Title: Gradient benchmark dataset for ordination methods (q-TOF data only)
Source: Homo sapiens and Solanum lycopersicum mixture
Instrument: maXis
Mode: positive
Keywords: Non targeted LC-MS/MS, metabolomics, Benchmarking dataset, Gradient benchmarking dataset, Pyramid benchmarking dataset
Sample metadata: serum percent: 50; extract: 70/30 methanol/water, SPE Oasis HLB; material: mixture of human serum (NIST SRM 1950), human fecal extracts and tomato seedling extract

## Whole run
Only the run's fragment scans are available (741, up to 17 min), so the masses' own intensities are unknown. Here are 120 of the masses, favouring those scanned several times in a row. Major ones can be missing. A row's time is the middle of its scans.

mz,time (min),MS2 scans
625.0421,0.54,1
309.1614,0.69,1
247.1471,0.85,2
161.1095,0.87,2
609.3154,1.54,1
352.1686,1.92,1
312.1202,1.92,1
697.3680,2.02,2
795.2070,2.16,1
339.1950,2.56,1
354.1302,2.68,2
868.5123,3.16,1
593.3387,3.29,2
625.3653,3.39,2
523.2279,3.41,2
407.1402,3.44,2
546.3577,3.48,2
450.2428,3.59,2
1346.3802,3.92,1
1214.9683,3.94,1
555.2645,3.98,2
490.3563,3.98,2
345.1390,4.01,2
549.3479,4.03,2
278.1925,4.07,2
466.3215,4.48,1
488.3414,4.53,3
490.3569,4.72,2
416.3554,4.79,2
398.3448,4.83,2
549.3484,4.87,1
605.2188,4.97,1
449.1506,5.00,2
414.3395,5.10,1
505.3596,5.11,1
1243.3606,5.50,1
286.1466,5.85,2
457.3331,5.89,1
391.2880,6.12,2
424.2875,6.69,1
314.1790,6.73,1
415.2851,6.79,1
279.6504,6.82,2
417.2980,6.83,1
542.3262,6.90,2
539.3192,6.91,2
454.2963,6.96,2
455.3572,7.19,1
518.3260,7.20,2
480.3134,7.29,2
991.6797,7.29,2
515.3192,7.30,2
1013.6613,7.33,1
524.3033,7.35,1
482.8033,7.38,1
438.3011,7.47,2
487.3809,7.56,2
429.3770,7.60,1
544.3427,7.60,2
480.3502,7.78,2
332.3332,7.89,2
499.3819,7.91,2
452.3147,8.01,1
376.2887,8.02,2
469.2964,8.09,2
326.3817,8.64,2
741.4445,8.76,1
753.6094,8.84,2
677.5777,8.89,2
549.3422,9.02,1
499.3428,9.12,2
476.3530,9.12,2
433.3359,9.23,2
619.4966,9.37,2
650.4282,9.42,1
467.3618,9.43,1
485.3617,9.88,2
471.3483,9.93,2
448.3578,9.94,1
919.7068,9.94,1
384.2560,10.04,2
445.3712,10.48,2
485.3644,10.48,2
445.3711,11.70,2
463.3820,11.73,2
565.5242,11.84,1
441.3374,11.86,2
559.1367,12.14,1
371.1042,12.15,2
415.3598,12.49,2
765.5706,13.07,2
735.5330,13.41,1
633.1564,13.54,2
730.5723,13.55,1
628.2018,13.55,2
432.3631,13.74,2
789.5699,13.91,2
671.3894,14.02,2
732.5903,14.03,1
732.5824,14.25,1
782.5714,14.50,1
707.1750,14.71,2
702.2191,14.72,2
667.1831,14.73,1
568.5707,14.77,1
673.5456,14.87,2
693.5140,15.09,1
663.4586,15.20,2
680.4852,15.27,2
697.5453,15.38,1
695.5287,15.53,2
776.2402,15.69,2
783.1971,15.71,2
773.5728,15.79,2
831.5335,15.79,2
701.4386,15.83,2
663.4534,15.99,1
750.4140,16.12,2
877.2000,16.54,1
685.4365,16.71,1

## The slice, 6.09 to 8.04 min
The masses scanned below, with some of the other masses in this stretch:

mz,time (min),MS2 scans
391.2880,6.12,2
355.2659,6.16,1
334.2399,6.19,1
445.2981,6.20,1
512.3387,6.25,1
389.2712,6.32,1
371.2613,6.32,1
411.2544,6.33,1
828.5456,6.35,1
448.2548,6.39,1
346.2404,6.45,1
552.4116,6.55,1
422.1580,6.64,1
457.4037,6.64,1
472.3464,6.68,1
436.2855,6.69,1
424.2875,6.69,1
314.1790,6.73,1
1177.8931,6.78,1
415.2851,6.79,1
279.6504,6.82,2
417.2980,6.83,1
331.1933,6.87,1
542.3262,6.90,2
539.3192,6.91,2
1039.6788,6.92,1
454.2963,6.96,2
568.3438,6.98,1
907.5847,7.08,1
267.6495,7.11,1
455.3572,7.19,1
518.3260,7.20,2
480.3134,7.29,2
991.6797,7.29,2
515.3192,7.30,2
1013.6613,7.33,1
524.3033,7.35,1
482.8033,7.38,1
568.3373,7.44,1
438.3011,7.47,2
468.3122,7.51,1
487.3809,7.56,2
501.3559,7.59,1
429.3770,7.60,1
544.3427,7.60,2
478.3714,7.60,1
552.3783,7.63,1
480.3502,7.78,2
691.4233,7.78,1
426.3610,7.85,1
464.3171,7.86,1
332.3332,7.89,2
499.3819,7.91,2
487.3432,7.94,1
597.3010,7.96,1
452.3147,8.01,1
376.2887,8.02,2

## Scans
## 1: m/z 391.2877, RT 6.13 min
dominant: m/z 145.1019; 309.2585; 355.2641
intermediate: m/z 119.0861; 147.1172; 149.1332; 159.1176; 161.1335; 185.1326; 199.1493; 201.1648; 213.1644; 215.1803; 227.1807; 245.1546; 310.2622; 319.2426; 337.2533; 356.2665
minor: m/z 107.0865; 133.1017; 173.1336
Putatively 12-Ketolithocholic acid (C24H38O4, [M+H]+): CC(CCC(=O)O)C1CCC2C3CCC4CC(O)CCC4(C)C3CC(=O)C12C Regioisomers cannot be ruled out by MS2. Compound class: Lipids and lipid-like molecules / Steroids and steroid derivatives.
Peak formulas, by exact mass: m/z 355.2641 C24H35O2+ (2 H2O lost) | m/z 337.2533 C24H33O+ (3 H2O lost) | m/z 319.2426 C24H31+ | m/z 309.2585 C23H33+ | m/z 245.1546 C16H21O2+ (C8H18O2 lost) | m/z 215.1803 C16H23+ (C8H16O4 lost) | m/z 213.1644 C16H21+ (C8H18O4 lost) | m/z 201.1648 C15H21+ (C9H18O4 lost) | m/z 185.1326 C14H17+ | m/z 173.1336 C13H17+ | m/z 161.1335 C12H17+ | m/z 159.1176 C12H15+ | m/z 149.1332 C11H17+ | m/z 147.1172 C11H15+ | m/z 145.1019 C11H13+ | m/z 133.1017 C10H13+ | m/z 119.0861 C9H11+ | m/z 107.0865 C8H11+

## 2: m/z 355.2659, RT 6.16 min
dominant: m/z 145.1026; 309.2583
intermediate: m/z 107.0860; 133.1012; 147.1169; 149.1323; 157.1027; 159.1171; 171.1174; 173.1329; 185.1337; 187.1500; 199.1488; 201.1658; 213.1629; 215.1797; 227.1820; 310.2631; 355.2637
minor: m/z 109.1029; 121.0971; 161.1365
Comes out with scan 1, and together they fit one molecule, C24H38O4, as [M+H]+ there and [M+H-2H2O]+ here. So this ion is probably C24H35O2+.
Peak formulas, by exact mass: m/z 355.2637 precursor | m/z 309.2583 C23H33+ (CH2O2 lost) | m/z 215.1797 C16H23+ (C8H12O2 lost) | m/z 213.1629 C16H21+ (C8H14O2 lost) | m/z 199.1488 C15H19+ (C9H16O2 lost) | m/z 173.1329 C13H17+ (C11H18O2 lost) | m/z 171.1174 C13H15+ (C11H20O2 lost) | m/z 159.1171 C12H15+ (C12H20O2 lost) | m/z 149.1323 C11H17+ | m/z 147.1169 C11H15+ | m/z 133.1012 C10H13+ | m/z 107.0860 C8H11+

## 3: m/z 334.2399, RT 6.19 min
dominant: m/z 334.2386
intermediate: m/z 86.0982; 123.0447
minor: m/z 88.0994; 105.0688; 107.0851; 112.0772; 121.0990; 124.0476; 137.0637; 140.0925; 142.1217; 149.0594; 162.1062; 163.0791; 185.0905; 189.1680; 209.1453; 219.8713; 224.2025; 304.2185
Ion formula C20H32NO3+; adduct and structure open. (p = 0.95). Likely class: Piperidines. A better scan would help confirm this.
Peak formulas, by exact mass: m/z 334.2386 precursor | m/z 149.0594 C9H9O2+ (C11H23NO lost) | m/z 123.0447 C7H7O2+ | m/z 107.0851 C8H11+

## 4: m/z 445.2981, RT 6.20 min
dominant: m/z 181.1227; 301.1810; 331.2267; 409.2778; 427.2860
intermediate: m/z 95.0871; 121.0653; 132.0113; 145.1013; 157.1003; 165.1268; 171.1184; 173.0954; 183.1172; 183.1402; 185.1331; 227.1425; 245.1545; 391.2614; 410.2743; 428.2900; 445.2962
Likely formula C27H40O5 ([M+H]+, ion C27H41O5+). (p = 0.86).
Ranked candidates for C27H40O5 [M+H]+: CC1CCC2(OC1)OC1CC3C4CCC5=CC(O)C(O)CC5(C)C4CC(=O)C3(C)C1C2C: 0.10 | CC1CCC2(OC1)OC1CC3C4CCC5CC(=O)CCC5(C)C4CC(=O)C3(C)C1(O)C2C: 0.05 | none of these: 0.85
Peak formulas, by exact mass: m/z 445.2962 precursor | m/z 427.2860 C27H39O4+ (H2O lost) | m/z 331.2267 C21H31O3+ (C6H10O2 lost) | m/z 301.1810 C19H25O3+ (C8H16O2 lost) | m/z 245.1545 C16H21O2+ | m/z 227.1425 C16H19O+ | m/z 185.1331 C14H17+ | m/z 183.1172 C14H15+ | m/z 181.1227 C11H17O2+ | m/z 173.0954 C12H13O+ | m/z 165.1268 C11H17O+ | m/z 157.1003 C12H13+ | m/z 145.1013 C11H13+ | m/z 121.0653 C8H9O+

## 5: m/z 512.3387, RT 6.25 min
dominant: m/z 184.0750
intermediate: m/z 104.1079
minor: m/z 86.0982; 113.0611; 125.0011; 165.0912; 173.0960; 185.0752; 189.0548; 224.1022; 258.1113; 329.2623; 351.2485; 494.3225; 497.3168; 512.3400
A weak lead: LPC 16:0;O, C24H50NO8P, [M+H]+. (p = 0.95).
Peak formulas, by exact mass: m/z 512.3400 precursor | m/z 184.0750 C12H10NO+ | m/z 165.0912 C10H13O2+ | m/z 104.1079 C5H14NO+

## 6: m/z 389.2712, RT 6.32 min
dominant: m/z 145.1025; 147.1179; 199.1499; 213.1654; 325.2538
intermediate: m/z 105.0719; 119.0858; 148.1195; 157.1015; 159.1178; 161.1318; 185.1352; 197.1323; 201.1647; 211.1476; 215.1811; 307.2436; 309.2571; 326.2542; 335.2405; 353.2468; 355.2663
Best ion formula, uncertain: C24H37O4+. This ion alone may not settle the call.

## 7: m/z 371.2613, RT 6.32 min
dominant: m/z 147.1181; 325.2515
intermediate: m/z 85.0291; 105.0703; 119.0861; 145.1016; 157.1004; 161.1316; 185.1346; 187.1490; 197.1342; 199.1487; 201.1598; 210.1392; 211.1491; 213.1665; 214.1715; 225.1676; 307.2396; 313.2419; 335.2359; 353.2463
Ion formula C24H35O3+; adduct and structure open. (p = 1.00). Likely class: Steroids and steroid derivatives.
Ranked candidates for C24H34O3 [M+H]+: CC(CCC(=O)O)C1CCC2C3C=CC4C=CCCC4(C)C3CC(=O)C12C (in silico): 0.10 | 3-Oxo-5beta-chola-8(14),11-dien-24-oic Acid, CC(CCC(=O)O)C1CCC2=C3CCC4CC(=O)CCC4(C)C3C=CC21C: 0.04 | none of these: 0.86
Peak formulas, by exact mass: m/z 353.2463 C24H33O2+ (H2O lost) | m/z 335.2359 C24H31O+ (2 H2O lost) | m/z 325.2515 C23H33O+ (CH2O2 lost) | m/z 211.1491 C16H19+ (C8H16O3 lost) | m/z 199.1487 C15H19+ (C9H16O3 lost) | m/z 187.1490 C14H19+ (C10H16O3 lost) | m/z 161.1316 C12H17+ | m/z 157.1004 C12H13+ | m/z 145.1016 C11H13+ | m/z 119.0861 C9H11+ | m/z 105.0703 C8H9+ | m/z 85.0291 C4H5O2+

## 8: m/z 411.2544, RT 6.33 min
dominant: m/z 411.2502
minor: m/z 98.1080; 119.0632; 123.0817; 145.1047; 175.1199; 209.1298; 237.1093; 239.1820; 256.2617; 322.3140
Best ion formula, uncertain: C24H36NaO4+. A better scan would help confirm this.

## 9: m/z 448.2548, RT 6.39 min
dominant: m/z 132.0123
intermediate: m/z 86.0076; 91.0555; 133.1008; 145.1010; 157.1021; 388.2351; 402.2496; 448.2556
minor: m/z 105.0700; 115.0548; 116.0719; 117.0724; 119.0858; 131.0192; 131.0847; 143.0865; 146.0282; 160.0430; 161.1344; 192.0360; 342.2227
Small ions: 145.1010 C11H13+, 133.1008 C10H13+, 119.0858 C9H11+, 115.0548 C9H7+, 105.0700 C8H9+.

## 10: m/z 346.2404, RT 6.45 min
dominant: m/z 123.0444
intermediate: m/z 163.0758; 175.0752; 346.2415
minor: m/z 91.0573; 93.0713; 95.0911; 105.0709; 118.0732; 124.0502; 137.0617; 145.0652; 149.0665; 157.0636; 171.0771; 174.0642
Ranked ion formulas (unconfirmed): C21H32NO3+, score 0.72. If right, neutral C21H31NO3, [M+H]+. Under C21H32NO3+: peaks explained: 175.0752 C11H11O2+, 163.0758 C10H11O2+, 145.0652 C10H9O+, 123.0444 C7H7O2+, 105.0709 C8H9+.

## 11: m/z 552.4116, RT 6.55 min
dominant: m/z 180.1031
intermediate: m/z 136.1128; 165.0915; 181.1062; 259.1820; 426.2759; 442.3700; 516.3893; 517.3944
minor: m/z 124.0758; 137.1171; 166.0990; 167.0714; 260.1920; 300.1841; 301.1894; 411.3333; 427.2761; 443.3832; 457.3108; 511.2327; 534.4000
Small ions: 165.0915 C10H13O2+, 136.1128 C9H14N+, 124.0758 C7H10NO+.

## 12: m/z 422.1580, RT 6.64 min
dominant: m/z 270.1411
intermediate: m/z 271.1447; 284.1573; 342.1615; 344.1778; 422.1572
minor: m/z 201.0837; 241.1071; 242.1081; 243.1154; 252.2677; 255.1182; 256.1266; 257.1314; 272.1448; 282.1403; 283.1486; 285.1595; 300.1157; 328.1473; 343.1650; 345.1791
Ion formula C20H25FN3O4S+; adduct and structure open.

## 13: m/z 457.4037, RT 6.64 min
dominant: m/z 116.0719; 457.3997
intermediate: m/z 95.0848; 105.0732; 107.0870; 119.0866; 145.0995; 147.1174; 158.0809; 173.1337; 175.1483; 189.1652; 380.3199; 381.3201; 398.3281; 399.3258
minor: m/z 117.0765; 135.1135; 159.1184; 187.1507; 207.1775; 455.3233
Neutral losses: C3H9N to 398.3281. Small ions: 147.1174 C11H15+.

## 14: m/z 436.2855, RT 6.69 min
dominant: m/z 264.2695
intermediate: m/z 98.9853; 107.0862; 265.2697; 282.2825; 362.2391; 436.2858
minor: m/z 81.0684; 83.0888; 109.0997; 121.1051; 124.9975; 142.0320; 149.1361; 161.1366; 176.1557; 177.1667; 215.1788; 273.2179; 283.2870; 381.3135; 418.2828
Ion formula C21H43NO6P+; adduct and structure open. A better scan would help confirm this. (p = 0.97).
Peak formulas, by exact mass: m/z 436.2858 precursor | m/z 264.2695 C18H34N+ (C3H9O6P lost) | m/z 215.1788 C16H23+ | m/z 107.0862 C8H11+

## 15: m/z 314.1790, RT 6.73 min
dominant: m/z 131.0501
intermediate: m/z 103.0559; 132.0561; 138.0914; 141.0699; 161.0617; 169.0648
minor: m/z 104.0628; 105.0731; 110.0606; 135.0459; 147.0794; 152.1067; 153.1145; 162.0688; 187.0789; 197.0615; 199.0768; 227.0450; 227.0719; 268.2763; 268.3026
Best ion formula, uncertain: C19H24NO3+. A better scan would help confirm this. (p = 0.80).
Peak formulas, by exact mass: m/z 169.0648 C12H9O+ (C7H15NO2 lost) | m/z 141.0699 C11H9+ (C8H15NO3 lost) | m/z 138.0914 C8H12NO+ (C11H12O2 lost) | m/z 131.0501 C9H7O+ (C10H17NO2 lost)

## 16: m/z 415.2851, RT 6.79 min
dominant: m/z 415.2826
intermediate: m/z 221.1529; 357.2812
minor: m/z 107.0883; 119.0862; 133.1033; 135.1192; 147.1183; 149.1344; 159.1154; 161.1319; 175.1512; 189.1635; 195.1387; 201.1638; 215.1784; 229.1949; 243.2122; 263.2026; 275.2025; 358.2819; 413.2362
Ion formula C24H40NaO4+; adduct and structure open. A better scan would help confirm this.

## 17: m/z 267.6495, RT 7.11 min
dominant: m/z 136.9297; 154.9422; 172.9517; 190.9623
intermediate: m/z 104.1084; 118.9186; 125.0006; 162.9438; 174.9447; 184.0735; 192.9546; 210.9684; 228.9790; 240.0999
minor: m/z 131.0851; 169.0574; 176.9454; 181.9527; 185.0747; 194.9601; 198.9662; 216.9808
Likely inorganic or metal-containing ion. A better scan would help confirm this. (p = 0.78)

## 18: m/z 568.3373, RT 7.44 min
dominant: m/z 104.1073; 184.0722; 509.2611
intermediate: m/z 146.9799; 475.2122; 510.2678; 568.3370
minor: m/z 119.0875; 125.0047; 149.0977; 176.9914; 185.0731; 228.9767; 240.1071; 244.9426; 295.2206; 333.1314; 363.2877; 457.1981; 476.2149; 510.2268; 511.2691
Neutral losses: C3H9N to 509.2611. Small ions: 104.1073 C5H14NO+. Commonly read as 104.1073 (choline), though other structures fit.

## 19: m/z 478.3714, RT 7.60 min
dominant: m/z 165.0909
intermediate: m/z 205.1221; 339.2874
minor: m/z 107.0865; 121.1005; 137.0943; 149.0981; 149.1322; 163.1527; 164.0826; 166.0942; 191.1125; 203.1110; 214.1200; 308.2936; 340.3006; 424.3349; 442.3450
Ranked ion formulas (unconfirmed): C32H48NO2+, score 0.60. If right, neutral C32H47NO2, [M+H]+. Under C32H48NO2+: assigned product ions: 442.3450 C32H44N+, 205.1221 C13H17O2+, 165.0909 C10H13O2+.

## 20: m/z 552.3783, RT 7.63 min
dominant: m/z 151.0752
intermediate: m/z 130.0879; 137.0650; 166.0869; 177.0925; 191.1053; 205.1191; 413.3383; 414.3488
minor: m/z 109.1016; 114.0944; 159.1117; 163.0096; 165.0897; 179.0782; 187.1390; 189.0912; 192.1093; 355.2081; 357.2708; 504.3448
Small ions: 166.0869 C9H12NO2+, 109.1016 C8H13+.

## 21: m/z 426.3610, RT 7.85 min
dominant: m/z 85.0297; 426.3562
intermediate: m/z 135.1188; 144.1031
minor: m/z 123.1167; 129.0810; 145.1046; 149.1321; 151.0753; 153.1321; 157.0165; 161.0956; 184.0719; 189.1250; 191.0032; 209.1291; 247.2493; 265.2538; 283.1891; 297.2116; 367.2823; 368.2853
Fragments are those of a acylcarnitine. Mass fits CAR 18:1, C25H47NO4, as [M+H]+. The chain is known only by its carbons and double bonds.
Peak formulas, by exact mass: m/z 426.3562 precursor | m/z 265.2538 C18H33O+ (C7H15NO3 lost) | m/z 161.0956 C11H13O+ | m/z 151.0753 C9H11O2+ | m/z 149.1321 C11H17+ | m/z 123.1167 C9H15+

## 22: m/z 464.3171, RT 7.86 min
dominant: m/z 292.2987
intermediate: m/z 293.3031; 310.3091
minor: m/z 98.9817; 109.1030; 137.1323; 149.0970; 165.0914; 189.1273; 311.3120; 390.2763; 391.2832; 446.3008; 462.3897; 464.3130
Elutes with scan 21, and together they fit one molecule, C25H47NO4, as [M+H]+ there and [M+K]+ here. From this scan alone: Likely formula C23H46NO6P ([M+H]+, ion C23H47NO6P+). (p = 0.96). Likely class: Glycerophospholipids.
Ranked candidates for C23H46NO6P [M+H]+: CCCCCC=CCC=CCCCCCCCCNCCOP(=O)(O)OCC(O)CO (in silico): 0.14 | none of these: 0.86
Peak formulas, by exact mass: m/z 464.3130 precursor | m/z 390.2763 C20H41NO4P+ (C3H6O2 lost) | m/z 292.2987 C20H38N+ (C3H9O6P lost) | m/z 189.1273 C13H17O+ | m/z 149.0970 C10H13O+

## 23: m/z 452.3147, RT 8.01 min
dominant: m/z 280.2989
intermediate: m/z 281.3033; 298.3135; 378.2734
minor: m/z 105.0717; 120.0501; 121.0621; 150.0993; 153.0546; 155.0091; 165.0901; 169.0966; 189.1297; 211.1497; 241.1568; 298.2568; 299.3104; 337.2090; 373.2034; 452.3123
A weak lead: LPE O-17:1, C22H46NO6P, [M+H]+. A better scan would help confirm this. (p = 0.51).
Peak formulas, by exact mass: m/z 452.3123 precursor | m/z 280.2989 C19H38N+ (C3H9O6P lost) | m/z 241.1568 C10H26O4P+ | m/z 165.0901 C10H13O2+ | m/z 153.0546 C8H9O3+

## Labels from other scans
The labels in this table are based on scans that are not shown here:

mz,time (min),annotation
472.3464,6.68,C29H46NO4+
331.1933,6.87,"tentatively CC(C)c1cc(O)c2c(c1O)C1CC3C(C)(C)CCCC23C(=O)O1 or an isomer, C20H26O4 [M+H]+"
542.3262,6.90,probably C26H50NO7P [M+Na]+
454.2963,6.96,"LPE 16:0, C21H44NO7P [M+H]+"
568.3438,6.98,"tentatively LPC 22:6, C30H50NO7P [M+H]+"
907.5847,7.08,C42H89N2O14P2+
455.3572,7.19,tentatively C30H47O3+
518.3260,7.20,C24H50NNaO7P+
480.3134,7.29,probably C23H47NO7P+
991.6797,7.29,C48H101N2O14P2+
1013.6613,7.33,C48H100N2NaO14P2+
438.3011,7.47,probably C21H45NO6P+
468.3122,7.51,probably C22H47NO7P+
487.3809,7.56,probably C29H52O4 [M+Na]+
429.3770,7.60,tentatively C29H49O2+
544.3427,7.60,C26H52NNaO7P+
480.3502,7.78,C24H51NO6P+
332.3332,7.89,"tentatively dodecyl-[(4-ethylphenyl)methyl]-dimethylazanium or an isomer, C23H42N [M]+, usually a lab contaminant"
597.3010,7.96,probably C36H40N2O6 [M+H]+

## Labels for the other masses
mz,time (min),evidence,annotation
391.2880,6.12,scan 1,"putatively 12-Ketolithocholic acid, C24H38O4 [M+H]+"
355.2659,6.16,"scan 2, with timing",probably [M+H-2H2O]+ of the molecule that gives 391.2880 (putatively 12-Ketolithocholic acid)
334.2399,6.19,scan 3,probably C20H32NO3+
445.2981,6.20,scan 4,probably C27H40O5 [M+H]+
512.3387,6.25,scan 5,"tentatively LPC 16:0;O, C24H50NO8P [M+H]+"
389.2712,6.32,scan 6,tentatively C24H37O4+
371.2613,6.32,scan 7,C24H35O3+
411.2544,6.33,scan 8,tentatively C24H36NaO4+
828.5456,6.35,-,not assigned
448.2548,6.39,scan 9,not assigned
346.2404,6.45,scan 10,not assigned
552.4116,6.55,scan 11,not assigned
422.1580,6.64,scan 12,probably C20H25FN3O4S+
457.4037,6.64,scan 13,not assigned
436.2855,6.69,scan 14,probably C21H43NO6P+
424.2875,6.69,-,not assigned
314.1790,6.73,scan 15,tentatively C19H24NO3+
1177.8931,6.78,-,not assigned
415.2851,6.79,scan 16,probably C24H40NaO4+
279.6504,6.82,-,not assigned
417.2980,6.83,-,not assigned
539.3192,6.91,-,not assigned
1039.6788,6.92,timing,probably [2M+H]+ of the molecule that gives 542.3262 (C26H50NO7P)
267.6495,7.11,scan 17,probably an inorganic or metal-containing ion
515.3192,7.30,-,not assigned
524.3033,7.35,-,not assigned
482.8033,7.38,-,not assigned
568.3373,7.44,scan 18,not assigned
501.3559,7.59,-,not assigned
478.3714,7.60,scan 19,not assigned
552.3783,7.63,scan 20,not assigned
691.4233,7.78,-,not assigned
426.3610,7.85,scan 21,"CAR 18:1, C25H47NO4 [M+H]+"
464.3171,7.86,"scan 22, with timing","probably C23H46NO6P [M+H]+, though it may just be [M+K]+ of the molecule that gives 426.3610 (CAR 18:1)"
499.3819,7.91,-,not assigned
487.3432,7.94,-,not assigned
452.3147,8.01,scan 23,"tentatively LPE O-17:1, C22H46NO6P [M+H]+"
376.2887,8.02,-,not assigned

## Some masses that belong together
- At 6.12 min, 2 masses probably come from one molecule, putatively 12-Ketolithocholic acid (C24H38O4): 391.2880 [M+H]+ and 355.2659 [M+H-2H2O]+.
- At 6.90 min, 2 masses probably come from one molecule, C26H50NO7P: 542.3262 [M+Na]+ and 1039.6788 [2M+H]+.